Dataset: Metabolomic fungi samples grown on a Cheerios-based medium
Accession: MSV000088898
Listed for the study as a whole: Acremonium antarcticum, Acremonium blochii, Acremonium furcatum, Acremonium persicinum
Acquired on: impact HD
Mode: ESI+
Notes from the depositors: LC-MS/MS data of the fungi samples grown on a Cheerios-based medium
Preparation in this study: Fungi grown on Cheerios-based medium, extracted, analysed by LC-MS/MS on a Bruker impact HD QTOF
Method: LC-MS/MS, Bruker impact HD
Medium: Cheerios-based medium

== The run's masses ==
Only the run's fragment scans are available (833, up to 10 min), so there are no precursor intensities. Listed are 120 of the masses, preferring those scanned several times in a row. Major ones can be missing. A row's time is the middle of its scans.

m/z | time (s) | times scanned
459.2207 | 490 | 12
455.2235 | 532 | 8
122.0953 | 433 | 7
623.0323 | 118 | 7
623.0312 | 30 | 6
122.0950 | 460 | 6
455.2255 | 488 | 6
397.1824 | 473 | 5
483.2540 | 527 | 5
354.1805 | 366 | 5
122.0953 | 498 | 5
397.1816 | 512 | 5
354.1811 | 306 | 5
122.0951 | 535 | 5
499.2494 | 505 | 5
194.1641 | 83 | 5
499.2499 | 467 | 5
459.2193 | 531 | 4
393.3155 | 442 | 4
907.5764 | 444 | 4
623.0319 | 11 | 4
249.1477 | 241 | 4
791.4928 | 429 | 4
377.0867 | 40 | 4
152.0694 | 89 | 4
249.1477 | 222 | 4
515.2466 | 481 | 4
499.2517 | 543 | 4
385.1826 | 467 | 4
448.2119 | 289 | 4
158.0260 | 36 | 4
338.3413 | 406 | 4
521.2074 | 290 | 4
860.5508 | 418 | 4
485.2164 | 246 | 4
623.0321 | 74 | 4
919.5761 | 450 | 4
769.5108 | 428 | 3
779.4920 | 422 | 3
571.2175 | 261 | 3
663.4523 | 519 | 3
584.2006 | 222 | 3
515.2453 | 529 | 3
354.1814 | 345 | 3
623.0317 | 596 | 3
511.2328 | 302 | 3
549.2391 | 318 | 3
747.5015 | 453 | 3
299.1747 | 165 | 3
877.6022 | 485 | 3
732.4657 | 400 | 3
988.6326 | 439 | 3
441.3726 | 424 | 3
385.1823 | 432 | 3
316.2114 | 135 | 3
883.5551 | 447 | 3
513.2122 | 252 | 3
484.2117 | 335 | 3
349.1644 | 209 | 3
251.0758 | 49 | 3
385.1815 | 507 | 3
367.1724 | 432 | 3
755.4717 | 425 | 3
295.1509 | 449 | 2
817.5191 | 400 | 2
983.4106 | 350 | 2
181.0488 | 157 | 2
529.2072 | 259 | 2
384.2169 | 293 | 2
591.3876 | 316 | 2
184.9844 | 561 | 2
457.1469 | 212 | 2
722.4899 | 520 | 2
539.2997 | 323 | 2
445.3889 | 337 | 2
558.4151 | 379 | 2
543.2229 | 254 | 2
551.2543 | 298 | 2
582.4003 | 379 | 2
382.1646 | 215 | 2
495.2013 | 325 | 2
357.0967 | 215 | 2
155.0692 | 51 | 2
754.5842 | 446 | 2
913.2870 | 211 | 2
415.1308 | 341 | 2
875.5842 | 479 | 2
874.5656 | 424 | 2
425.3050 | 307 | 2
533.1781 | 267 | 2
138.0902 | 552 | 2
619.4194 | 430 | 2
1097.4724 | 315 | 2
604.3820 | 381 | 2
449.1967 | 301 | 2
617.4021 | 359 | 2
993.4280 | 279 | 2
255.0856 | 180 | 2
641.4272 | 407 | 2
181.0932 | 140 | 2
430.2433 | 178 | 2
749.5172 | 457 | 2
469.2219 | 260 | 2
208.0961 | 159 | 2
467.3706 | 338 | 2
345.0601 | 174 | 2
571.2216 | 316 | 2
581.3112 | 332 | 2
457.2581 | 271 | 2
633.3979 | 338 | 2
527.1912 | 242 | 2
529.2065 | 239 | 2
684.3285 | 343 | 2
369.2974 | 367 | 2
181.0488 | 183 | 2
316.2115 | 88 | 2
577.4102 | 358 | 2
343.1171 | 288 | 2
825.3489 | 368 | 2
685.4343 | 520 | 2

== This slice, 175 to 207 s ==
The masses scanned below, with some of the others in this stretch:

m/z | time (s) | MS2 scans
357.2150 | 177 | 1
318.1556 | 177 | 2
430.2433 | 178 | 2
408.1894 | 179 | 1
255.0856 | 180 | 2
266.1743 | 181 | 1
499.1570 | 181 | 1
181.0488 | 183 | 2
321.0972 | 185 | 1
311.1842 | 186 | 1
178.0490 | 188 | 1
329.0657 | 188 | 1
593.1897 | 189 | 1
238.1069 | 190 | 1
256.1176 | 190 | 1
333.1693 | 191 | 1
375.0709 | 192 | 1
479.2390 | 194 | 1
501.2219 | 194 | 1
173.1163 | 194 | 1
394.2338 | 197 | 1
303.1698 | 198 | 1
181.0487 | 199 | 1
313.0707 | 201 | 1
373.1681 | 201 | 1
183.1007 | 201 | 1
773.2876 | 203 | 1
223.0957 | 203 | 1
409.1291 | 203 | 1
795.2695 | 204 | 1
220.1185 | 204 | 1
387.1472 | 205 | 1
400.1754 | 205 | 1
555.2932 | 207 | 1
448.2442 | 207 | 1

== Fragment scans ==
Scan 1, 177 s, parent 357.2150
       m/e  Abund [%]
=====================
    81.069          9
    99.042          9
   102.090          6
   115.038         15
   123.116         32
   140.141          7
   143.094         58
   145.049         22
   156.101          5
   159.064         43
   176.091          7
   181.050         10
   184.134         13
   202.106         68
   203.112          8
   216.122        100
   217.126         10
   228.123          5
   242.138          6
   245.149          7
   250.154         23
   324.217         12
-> Likely magnesium adduct ion: MgC17H34N2O2Cl+.

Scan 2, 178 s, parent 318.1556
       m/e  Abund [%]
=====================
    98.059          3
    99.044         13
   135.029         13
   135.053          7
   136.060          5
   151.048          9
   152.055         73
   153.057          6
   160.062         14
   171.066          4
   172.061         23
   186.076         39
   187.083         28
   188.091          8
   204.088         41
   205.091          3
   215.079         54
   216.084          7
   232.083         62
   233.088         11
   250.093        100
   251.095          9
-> Precursor loses C5H8 to 250.093. Small ions: 99.044 C5H7O2+.

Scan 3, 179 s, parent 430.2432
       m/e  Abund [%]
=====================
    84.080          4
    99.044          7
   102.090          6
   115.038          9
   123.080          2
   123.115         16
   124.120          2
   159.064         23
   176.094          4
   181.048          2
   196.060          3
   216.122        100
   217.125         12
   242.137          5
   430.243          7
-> [M+H]+ of C21H35NO8, probably COC(=O)CCC(=O)OCCN1C(C)(C)CC(OC(=O)CCC(=O)OC)CC1(C)C. Likely class: Carboxylic acids and derivatives.
Fragment ions:
- 430.243: precursor
- 242.137: C12H20NO4+
- 216.122: C10H18NO4+
- 159.064: C7H11O4+ from *CCOC(=O)CCC(=O)OC
- 115.038: C5H7O3+ from *C(=O)CCC(=O)OC
- 102.090: C5H12NO+
- 99.044: C5H7O2+
- 84.080: C5H10N+ tetrahydropyridinium (piperidine type)
Possible structures for C21H35NO8 [M+H]+ (probability):
- COC(=O)CCC(=O)OCCN1C(C)(C)CC(OC(=O)CCC(=O)OC)CC1(C)C (0.77)
- not listed (0.23)

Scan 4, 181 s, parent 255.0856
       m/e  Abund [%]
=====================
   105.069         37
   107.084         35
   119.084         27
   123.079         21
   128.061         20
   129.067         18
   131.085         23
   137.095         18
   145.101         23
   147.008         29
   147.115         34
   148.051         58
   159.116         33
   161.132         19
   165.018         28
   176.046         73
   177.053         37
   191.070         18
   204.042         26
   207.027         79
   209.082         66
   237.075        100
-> Likely formula C12H14O6 ([M+H]+, ion C12H15O6+).
Fragment ions:
- 207.027: C10H7O5+
- 177.053: C10H9O3+
- 176.046: C10H8O3+•
- 165.018: C8H5O4+
- 148.051: C9H8O2+•
- 137.095: C9H13O+
- 131.085: C10H11+
- 128.061: C10H8+•
- 123.079: C8H11O+
- 119.084: C9H11+
- 107.084: C8H11+
- 105.069: C8H9+

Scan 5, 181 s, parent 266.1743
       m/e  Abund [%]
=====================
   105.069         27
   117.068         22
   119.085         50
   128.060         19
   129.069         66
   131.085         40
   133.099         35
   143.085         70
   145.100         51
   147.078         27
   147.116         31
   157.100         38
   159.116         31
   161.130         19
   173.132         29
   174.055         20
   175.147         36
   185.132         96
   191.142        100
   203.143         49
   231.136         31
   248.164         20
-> Composition C15H24NO3+; not identified further.
Fragment ions:
- 248.164: C15H22NO2+
- 231.136: C15H19O2+
- 191.142: C13H19O+
- 185.132: C14H17+
- 175.147: C13H19+
- 173.132: C13H17+
- 159.116: C12H15+
- 157.100: C12H13+
- 147.116: C11H15+
- 145.100: C11H13+
- 143.085: C11H11+
- 133.099: C10H13+
- 131.085: C10H11+
- 129.069: C10H9+
- 128.060: C10H8+•
- 119.085: C9H11+
- 117.068: C9H9+
- 105.069: C8H9+

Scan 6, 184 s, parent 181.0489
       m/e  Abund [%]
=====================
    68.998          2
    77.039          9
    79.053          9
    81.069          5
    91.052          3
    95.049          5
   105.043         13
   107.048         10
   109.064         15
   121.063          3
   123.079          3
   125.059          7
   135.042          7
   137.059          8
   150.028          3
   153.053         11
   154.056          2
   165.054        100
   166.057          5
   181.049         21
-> Composition C9H9O4+; not identified further.

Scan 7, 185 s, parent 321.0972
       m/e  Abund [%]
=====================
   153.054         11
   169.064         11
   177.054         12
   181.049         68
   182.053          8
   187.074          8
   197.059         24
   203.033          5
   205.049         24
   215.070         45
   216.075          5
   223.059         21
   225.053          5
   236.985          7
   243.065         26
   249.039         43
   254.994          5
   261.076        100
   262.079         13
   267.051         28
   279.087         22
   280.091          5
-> Precursor loses C2H4O2 to 261.076. Small ions: 153.054 C8H9O3+. Formula candidates: C17H13N4O3+, score 0.29.

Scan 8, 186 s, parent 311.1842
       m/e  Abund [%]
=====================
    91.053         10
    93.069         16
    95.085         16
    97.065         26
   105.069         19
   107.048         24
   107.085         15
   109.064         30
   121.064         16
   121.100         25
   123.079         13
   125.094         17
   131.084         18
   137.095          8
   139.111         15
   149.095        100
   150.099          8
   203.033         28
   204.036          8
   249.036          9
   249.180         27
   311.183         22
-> Likely formula C17H26O5 ([M+H]+, ion C17H27O5+).
Fragment ions:
- 311.183: precursor
- 149.095: C10H13O+
- 139.111: C9H15O+
- 137.095: C9H13O+
- 131.084: C10H11+
- 125.094: C8H13O+
- 123.079: C8H11O+
- 121.100: C9H13+
- 121.064: C8H9O+
- 109.064: C7H9O+
- 107.085: C8H11+
- 107.048: C7H7O+
- 105.069: C8H9+
- 97.065: C6H9O+
- 95.085: C7H11+
- 93.069: C7H9+
- 91.053: C7H7+

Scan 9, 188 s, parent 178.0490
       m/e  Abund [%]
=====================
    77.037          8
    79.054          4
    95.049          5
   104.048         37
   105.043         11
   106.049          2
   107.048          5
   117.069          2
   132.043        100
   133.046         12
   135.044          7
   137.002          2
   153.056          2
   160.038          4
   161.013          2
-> Likely formula C9H7NO3 ([M+H]+, ion C9H8NO3+).
Fragment ions:
- 135.044: C8H7O2+
- 132.043: C8H6NO+
- 107.048: C7H7O+
- 104.048: C7H6N+
- 95.049: C6H7O+
- 79.054: C6H7+
- 77.037: C6H5+

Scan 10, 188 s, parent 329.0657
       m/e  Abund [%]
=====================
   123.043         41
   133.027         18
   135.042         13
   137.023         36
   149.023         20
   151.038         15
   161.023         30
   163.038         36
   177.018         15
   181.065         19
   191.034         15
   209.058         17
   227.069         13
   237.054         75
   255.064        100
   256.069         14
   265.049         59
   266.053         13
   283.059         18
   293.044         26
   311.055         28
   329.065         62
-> Precursor loses 2 H2O to 293.044, CH2O2 to 283.059, CH2O2 + H2O to 265.049, C2H2O3 to 255.064. Formula candidates: C12H18NaO7S+, score 0.77. If right, neutral C12H18O7S, [M+Na]+. If C12H18NaO7S+: fragments: 311.055 C12H16NaO6S+, 283.059 C11H16NaO5S+, 265.049 C11H14NaO4S+, 255.064 C10H16NaO4S+, 237.054 C10H14NaO3S+, 227.069 C9H16NaO3S+, 209.058 C9H14NaO2S+, 191.034 C5H12NaO4S+, 181.065 C8H14NaOS+, 163.038 C9H7O3+, 161.023 C4H10NaO3S+, 151.038 C8H7O3+, 149.023 C8H5O3+, 137.023 C7H5O3+, 135.042 C8H7O2+, 133.027 C8H5O2+, 123.043 C7H7O2+.

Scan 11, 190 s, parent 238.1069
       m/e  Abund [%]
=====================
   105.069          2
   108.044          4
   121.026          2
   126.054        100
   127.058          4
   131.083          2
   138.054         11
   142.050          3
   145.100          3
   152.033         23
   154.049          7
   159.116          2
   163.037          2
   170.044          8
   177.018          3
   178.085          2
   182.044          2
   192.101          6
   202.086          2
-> Likely formula C12H15NO4 ([M+H]+, ion C12H16NO4+).
Fragment ions:
- 192.101: C11H14NO2+
- 170.044: C7H8NO4+
- 154.049: C7H8NO3+
- 152.033: C7H6NO3+
- 138.054: C7H8NO2+
- 126.054: C6H8NO2+
- 108.044: C6H6NO+
Possible structures for C12H15NO4 [M+H]+ (probability):
- CC1=CC(=O)C2(OC2C(=O)CC(C)C)C(=O)N1 (0.28)
- Isoflavipucine, Cc1cc2c(c(O)n1)OC(C(=O)CC(C)C)O2 (0.09)
- Fruit rot toxin A, CCC(C)C(=O)C1OC12C(=O)C=C(C)N=C2O (0.04)
- not listed (0.59)

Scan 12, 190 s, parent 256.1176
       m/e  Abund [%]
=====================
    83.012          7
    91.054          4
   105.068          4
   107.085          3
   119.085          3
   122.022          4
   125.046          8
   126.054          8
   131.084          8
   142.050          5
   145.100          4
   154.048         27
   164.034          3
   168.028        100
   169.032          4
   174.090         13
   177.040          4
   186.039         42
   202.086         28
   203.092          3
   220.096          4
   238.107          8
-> Likely formula C12H17NO5 ([M+H]+, ion C12H18NO5+).
Fragment ions:
- 186.039: C7H8NO5+
- 174.090: C11H12NO+
- 168.028: C7H6NO4+
- 154.048: C7H8NO3+
- 145.100: C11H13+
- 142.050: C6H8NO3+
- 131.084: C10H11+
- 126.054: C6H8NO2+
- 122.022: C6H4NO2+
- 105.068: C8H9+
- 91.054: C7H7+
- 83.012: C4H3O2+

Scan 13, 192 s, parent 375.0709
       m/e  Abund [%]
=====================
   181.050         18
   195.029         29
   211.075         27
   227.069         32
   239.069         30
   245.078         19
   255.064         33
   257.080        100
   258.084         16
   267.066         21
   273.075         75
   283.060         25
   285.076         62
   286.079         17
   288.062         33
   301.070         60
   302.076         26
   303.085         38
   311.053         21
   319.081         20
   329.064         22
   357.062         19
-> Likely formula C18H14O9 ([M+H]+, ion C18H15O9+).
Fragment ions:
- 329.064: C17H13O7+
- 311.053: C17H11O6+
- 303.085: C16H15O6+
- 302.076: C16H14O6+•
- 301.070: C16H13O6+
- 288.062: C15H12O6+•
- 273.075: C15H13O5+
- 255.064: C15H11O4+
- 245.078: C14H13O4+
- 239.069: C15H11O3+
- 227.069: C14H11O3+
- 211.075: C14H11O2+

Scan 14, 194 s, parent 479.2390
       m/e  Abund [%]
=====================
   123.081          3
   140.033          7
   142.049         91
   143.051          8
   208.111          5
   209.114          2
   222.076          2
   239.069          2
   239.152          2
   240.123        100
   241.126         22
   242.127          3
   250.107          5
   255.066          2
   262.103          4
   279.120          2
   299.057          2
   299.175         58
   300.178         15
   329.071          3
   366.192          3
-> [2M+H]+ of C12H17NO4; a weak lead is Dihydroisoflavipucine, Cc1cc2c(c(=O)[nH]1)OC(C(O)CC(C)C)O2 or something close to it. This ion alone may not settle the call.
Fragment ions:
- 299.175: C18H23N2O2+
- 240.123: C15H16N2O+•
- 208.111: C15H14N+
- 142.049: C6H8NO3+
- 140.033: C6H6NO3+

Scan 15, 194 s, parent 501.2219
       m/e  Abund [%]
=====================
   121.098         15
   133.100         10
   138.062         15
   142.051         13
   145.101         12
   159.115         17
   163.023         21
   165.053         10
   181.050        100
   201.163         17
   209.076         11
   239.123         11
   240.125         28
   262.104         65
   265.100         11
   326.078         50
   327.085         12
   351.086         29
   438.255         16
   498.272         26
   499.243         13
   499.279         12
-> Appears at about the same time as scan 14, and together they fit one molecule, C12H17NO4, as [2M+H]+ there and [2M+Na]+ here. Without that clue: Small ions: 159.115 C12H15+, 133.100 C10H13+.

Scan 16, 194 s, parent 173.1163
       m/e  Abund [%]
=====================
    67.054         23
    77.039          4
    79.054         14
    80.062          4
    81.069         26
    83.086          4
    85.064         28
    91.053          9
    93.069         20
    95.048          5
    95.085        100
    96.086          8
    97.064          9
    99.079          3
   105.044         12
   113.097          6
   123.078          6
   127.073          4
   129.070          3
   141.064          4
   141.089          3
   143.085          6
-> Composition C9H17O3+; not identified further.
Fragment ions:
- 97.064: C6H9O+
- 95.085: C7H11+
- 95.048: C6H7O+
- 93.069: C7H9+
- 91.053: C7H7+
- 85.064: C5H9O+
- 81.069: C6H9+
- 79.054: C6H7+
- 67.054: C5H7+

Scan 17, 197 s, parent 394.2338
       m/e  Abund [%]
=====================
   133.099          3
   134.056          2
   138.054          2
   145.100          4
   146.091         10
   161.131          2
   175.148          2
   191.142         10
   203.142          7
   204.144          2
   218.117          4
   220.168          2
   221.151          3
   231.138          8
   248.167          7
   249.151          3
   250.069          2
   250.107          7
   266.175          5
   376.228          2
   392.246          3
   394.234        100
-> Small ions: 161.131 C12H17+, 145.100 C11H13+.

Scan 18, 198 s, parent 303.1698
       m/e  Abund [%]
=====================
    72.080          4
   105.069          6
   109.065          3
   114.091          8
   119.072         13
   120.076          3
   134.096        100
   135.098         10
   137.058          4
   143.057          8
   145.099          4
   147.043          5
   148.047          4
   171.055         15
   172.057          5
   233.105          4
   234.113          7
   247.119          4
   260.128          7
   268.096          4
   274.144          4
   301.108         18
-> Tentative composition C17H23N2O3+.
Fragment ions:
- 171.055: C10H7N2O+
- 147.043: C9H7O2+
- 134.096: C9H12N+
- 119.072: C8H9N+•
- 114.091: C6H12NO+
- 105.069: C8H9+
- 72.080: C4H10N+

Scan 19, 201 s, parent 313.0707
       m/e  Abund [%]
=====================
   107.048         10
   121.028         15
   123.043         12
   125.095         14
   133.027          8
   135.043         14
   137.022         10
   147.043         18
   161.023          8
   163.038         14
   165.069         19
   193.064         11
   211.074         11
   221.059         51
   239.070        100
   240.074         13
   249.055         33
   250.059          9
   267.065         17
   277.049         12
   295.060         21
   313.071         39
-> Likely formula C17H12O6 ([M+H]+, ion C17H13O6+).
Fragment ions:
- 313.071: precursor
- 239.070: C15H11O3+
- 211.074: C14H11O2+
- 193.064: C14H9O+
- 165.069: C13H9+
- 163.038: C9H7O3+
- 147.043: C9H7O2+
- 137.022: C7H5O3+
- 135.043: C8H7O2+
- 133.027: C8H5O2+
- 123.043: C7H7O2+
- 121.028: C7H5O2+
- 107.048: C7H7O+

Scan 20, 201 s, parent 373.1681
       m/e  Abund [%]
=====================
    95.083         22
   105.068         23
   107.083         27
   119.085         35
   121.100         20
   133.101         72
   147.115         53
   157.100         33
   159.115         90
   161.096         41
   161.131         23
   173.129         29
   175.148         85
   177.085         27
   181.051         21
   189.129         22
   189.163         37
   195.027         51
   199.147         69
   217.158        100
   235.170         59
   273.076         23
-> Small ions: 161.131 C12H17+, 159.115 C12H15+, 157.100 C12H13+, 147.115 C11H15+, 133.101 C10H13+, 121.100 C9H13+, 119.085 C9H11+, 105.068 C8H9+.

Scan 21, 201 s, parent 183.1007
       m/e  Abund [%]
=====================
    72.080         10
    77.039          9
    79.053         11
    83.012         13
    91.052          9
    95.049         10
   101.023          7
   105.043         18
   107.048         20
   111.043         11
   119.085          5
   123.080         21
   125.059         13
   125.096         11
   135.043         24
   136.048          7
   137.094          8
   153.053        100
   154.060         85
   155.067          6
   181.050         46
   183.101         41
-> Likely formula C10H14O3 ([M+H]+, ion C10H15O3+).
Fragment ions:
- 183.101: precursor
- 154.060: C8H10O3+•
- 153.053: C8H9O3+
- 135.043: C8H7O2+
- 125.096: C8H13O+
- 125.059: C7H9O2+
- 123.080: C8H11O+
- 119.085: C9H11+
- 111.043: C6H7O2+
- 107.048: C7H7O+
- 101.023: C4H5O3+
- 95.049: C6H7O+
- 83.012: C4H3O2+
- 79.053: C6H7+
- 77.039: C6H5+

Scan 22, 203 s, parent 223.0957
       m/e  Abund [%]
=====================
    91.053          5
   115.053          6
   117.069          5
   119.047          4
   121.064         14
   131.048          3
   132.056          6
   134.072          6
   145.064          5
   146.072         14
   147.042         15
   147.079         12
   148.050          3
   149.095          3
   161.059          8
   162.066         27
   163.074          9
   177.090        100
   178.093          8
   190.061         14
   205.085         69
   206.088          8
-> Likely formula C12H14O4 ([M+H]+, ion C12H15O4+).
Fragment ions:
- 205.085: C12H13O3+
- 190.061: C11H10O3+•
- 177.090: C11H13O2+
- 163.074: C10H11O2+
- 162.066: C10H10O2+•
- 161.059: C10H9O2+
- 147.079: C10H11O+
- 147.042: C9H7O2+
- 146.072: C10H10O+•
- 145.064: C10H9O+
- 121.064: C8H9O+
- 119.047: C8H7O+
- 117.069: C9H9+
- 115.053: C9H7+
- 91.053: C7H7+
Possible structures for C12H14O4 [M+H]+ (probability):
- dimecrotic acid, COc1ccc(C(C)=CC(=O)O)c(OC)c1 (0.34)
- 3-ethyl-5,7-dimethoxy-3H-2-benzofuran-1-one, CCC1OC(=O)c2c(OC)cc(OC)cc21 (0.09)
- COc1cc2c(c(OC)c1)C(=O)OC(C)C2 (0.05)
- 5,7-dimethoxy-3,3-dimethyl-2-benzofuran-1-one, COc1cc(OC)c2c(c1)C(C)(C)OC2=O (0.03)
- not listed (0.49)

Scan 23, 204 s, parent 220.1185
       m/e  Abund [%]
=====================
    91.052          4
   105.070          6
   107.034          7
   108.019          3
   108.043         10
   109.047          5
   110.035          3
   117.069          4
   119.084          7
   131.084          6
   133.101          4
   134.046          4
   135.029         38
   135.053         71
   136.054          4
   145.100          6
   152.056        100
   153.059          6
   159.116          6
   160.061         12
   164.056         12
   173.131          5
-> Likely formula C10H13N5O ([M+H]+, ion C10H14N5O+).
Fragment ions:
- 164.056: C6H6N5O+
- 160.061: C7H6N5+
- 152.056: C5H6N5O+
- 135.053: C5H5N5+•
- 135.029: C5H3N4O+
- 134.046: C5H4N5+
- 108.043: C6H6NO+
- 107.034: C4H3N4+
- 91.052: C7H7+

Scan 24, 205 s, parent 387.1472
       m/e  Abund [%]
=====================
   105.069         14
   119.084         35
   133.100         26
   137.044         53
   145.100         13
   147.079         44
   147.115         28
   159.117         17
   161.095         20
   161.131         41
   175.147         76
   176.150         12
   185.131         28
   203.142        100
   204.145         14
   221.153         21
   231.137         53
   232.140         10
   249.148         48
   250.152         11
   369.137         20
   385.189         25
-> Likely formula C18H26O7S ([M+H]+, ion C18H27O7S+).
Fragment ions:
- 231.137: C15H19O2+
- 221.153: C14H21O2+
- 203.142: C14H19O+
- 185.131: C14H17+
- 175.147: C13H19+
- 161.131: C12H17+
- 161.095: C11H13O+
- 159.117: C12H15+
- 147.115: C11H15+
- 147.079: C10H11O+
- 145.100: C11H13+
- 133.100: C10H13+
- 119.084: C9H11+
- 105.069: C8H9+

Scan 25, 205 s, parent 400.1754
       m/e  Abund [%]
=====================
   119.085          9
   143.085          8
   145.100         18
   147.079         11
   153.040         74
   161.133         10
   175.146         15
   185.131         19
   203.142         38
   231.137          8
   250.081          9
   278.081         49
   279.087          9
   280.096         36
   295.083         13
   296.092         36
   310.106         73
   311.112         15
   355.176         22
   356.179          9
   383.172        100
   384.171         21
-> Tentative composition C22H26NO6+.
Fragment ions:
- 383.172: C22H25NO5+•
- 355.176: C21H25NO4+•
- 310.106: C18H16NO4+
- 280.096: C17H14NO3+
- 231.137: C15H19O2+
- 203.142: C14H19O+
- 185.131: C14H17+
- 175.146: C13H19+
- 147.079: C10H11O+
- 145.100: C11H13+
- 143.085: C11H11+
- 119.085: C9H11+

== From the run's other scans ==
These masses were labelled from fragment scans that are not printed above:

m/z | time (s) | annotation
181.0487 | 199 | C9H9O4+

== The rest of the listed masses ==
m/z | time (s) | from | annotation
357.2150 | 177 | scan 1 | probably a magnesium adduct ion
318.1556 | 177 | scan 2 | unassigned
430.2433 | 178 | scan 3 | likely COC(=O)CCC(=O)OCCN1C(C)(C)CC(OC(=O)CCC(=O)OC)CC1(C)C, C21H35NO8 [M+H]+, usually a lab contaminant
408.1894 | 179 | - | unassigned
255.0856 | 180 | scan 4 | probably C12H14O6 [M+H]+
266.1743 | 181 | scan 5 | C15H24NO3+
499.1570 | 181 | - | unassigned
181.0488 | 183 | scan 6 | probably C9H9O4+
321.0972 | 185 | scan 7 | unassigned
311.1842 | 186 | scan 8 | probably C17H26O5 [M+H]+
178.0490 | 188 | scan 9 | probably C9H7NO3 [M+H]+
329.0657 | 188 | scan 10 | unassigned
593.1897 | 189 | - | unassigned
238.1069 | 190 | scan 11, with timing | probably [M+H-H2O]+ of the molecule that gives 256.1176 (C12H17NO5)
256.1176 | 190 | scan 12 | probably C12H17NO5 [M+H]+
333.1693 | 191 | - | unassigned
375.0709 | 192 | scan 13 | probably C18H14O9 [M+H]+
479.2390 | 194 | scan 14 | tentatively Dihydroisoflavipucine or an isomer, C12H17NO4 [2M+H]+
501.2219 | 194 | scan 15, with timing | probably [2M+Na]+ of the molecule that gives 479.2390 (tentatively Dihydroisoflavipucine or an isomer)
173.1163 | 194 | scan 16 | C9H17O3+
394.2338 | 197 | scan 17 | unassigned
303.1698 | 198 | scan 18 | tentatively C17H23N2O3+
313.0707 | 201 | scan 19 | probably C17H12O6 [M+H]+
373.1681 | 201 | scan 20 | unassigned
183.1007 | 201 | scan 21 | probably C10H14O3 [M+H]+
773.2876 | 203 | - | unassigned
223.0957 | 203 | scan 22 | probably C12H14O4 [M+H]+
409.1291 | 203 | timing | probably [M+Na]+ of the molecule that gives 387.1472 (C18H26O7S)
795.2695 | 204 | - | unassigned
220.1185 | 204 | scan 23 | probably C10H13N5O [M+H]+
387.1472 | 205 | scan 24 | probably C18H26O7S [M+H]+
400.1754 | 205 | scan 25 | tentatively C22H26NO6+
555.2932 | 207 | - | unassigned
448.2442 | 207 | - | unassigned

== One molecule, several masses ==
- At 190 s, 2 masses probably come from one molecule, C12H17NO5: 256.1176 [M+H]+ and 238.1069 [M+H-H2O]+.
- At 194 s, 2 masses probably come from one molecule, tentatively Dihydroisoflavipucine or an isomer (C12H17NO4): 479.2390 [2M+H]+ and 501.2219 [2M+Na]+.
- At 205 s, 2 masses probably come from one molecule, C18H26O7S: 387.1472 [M+H]+ and 409.1291 [M+Na]+.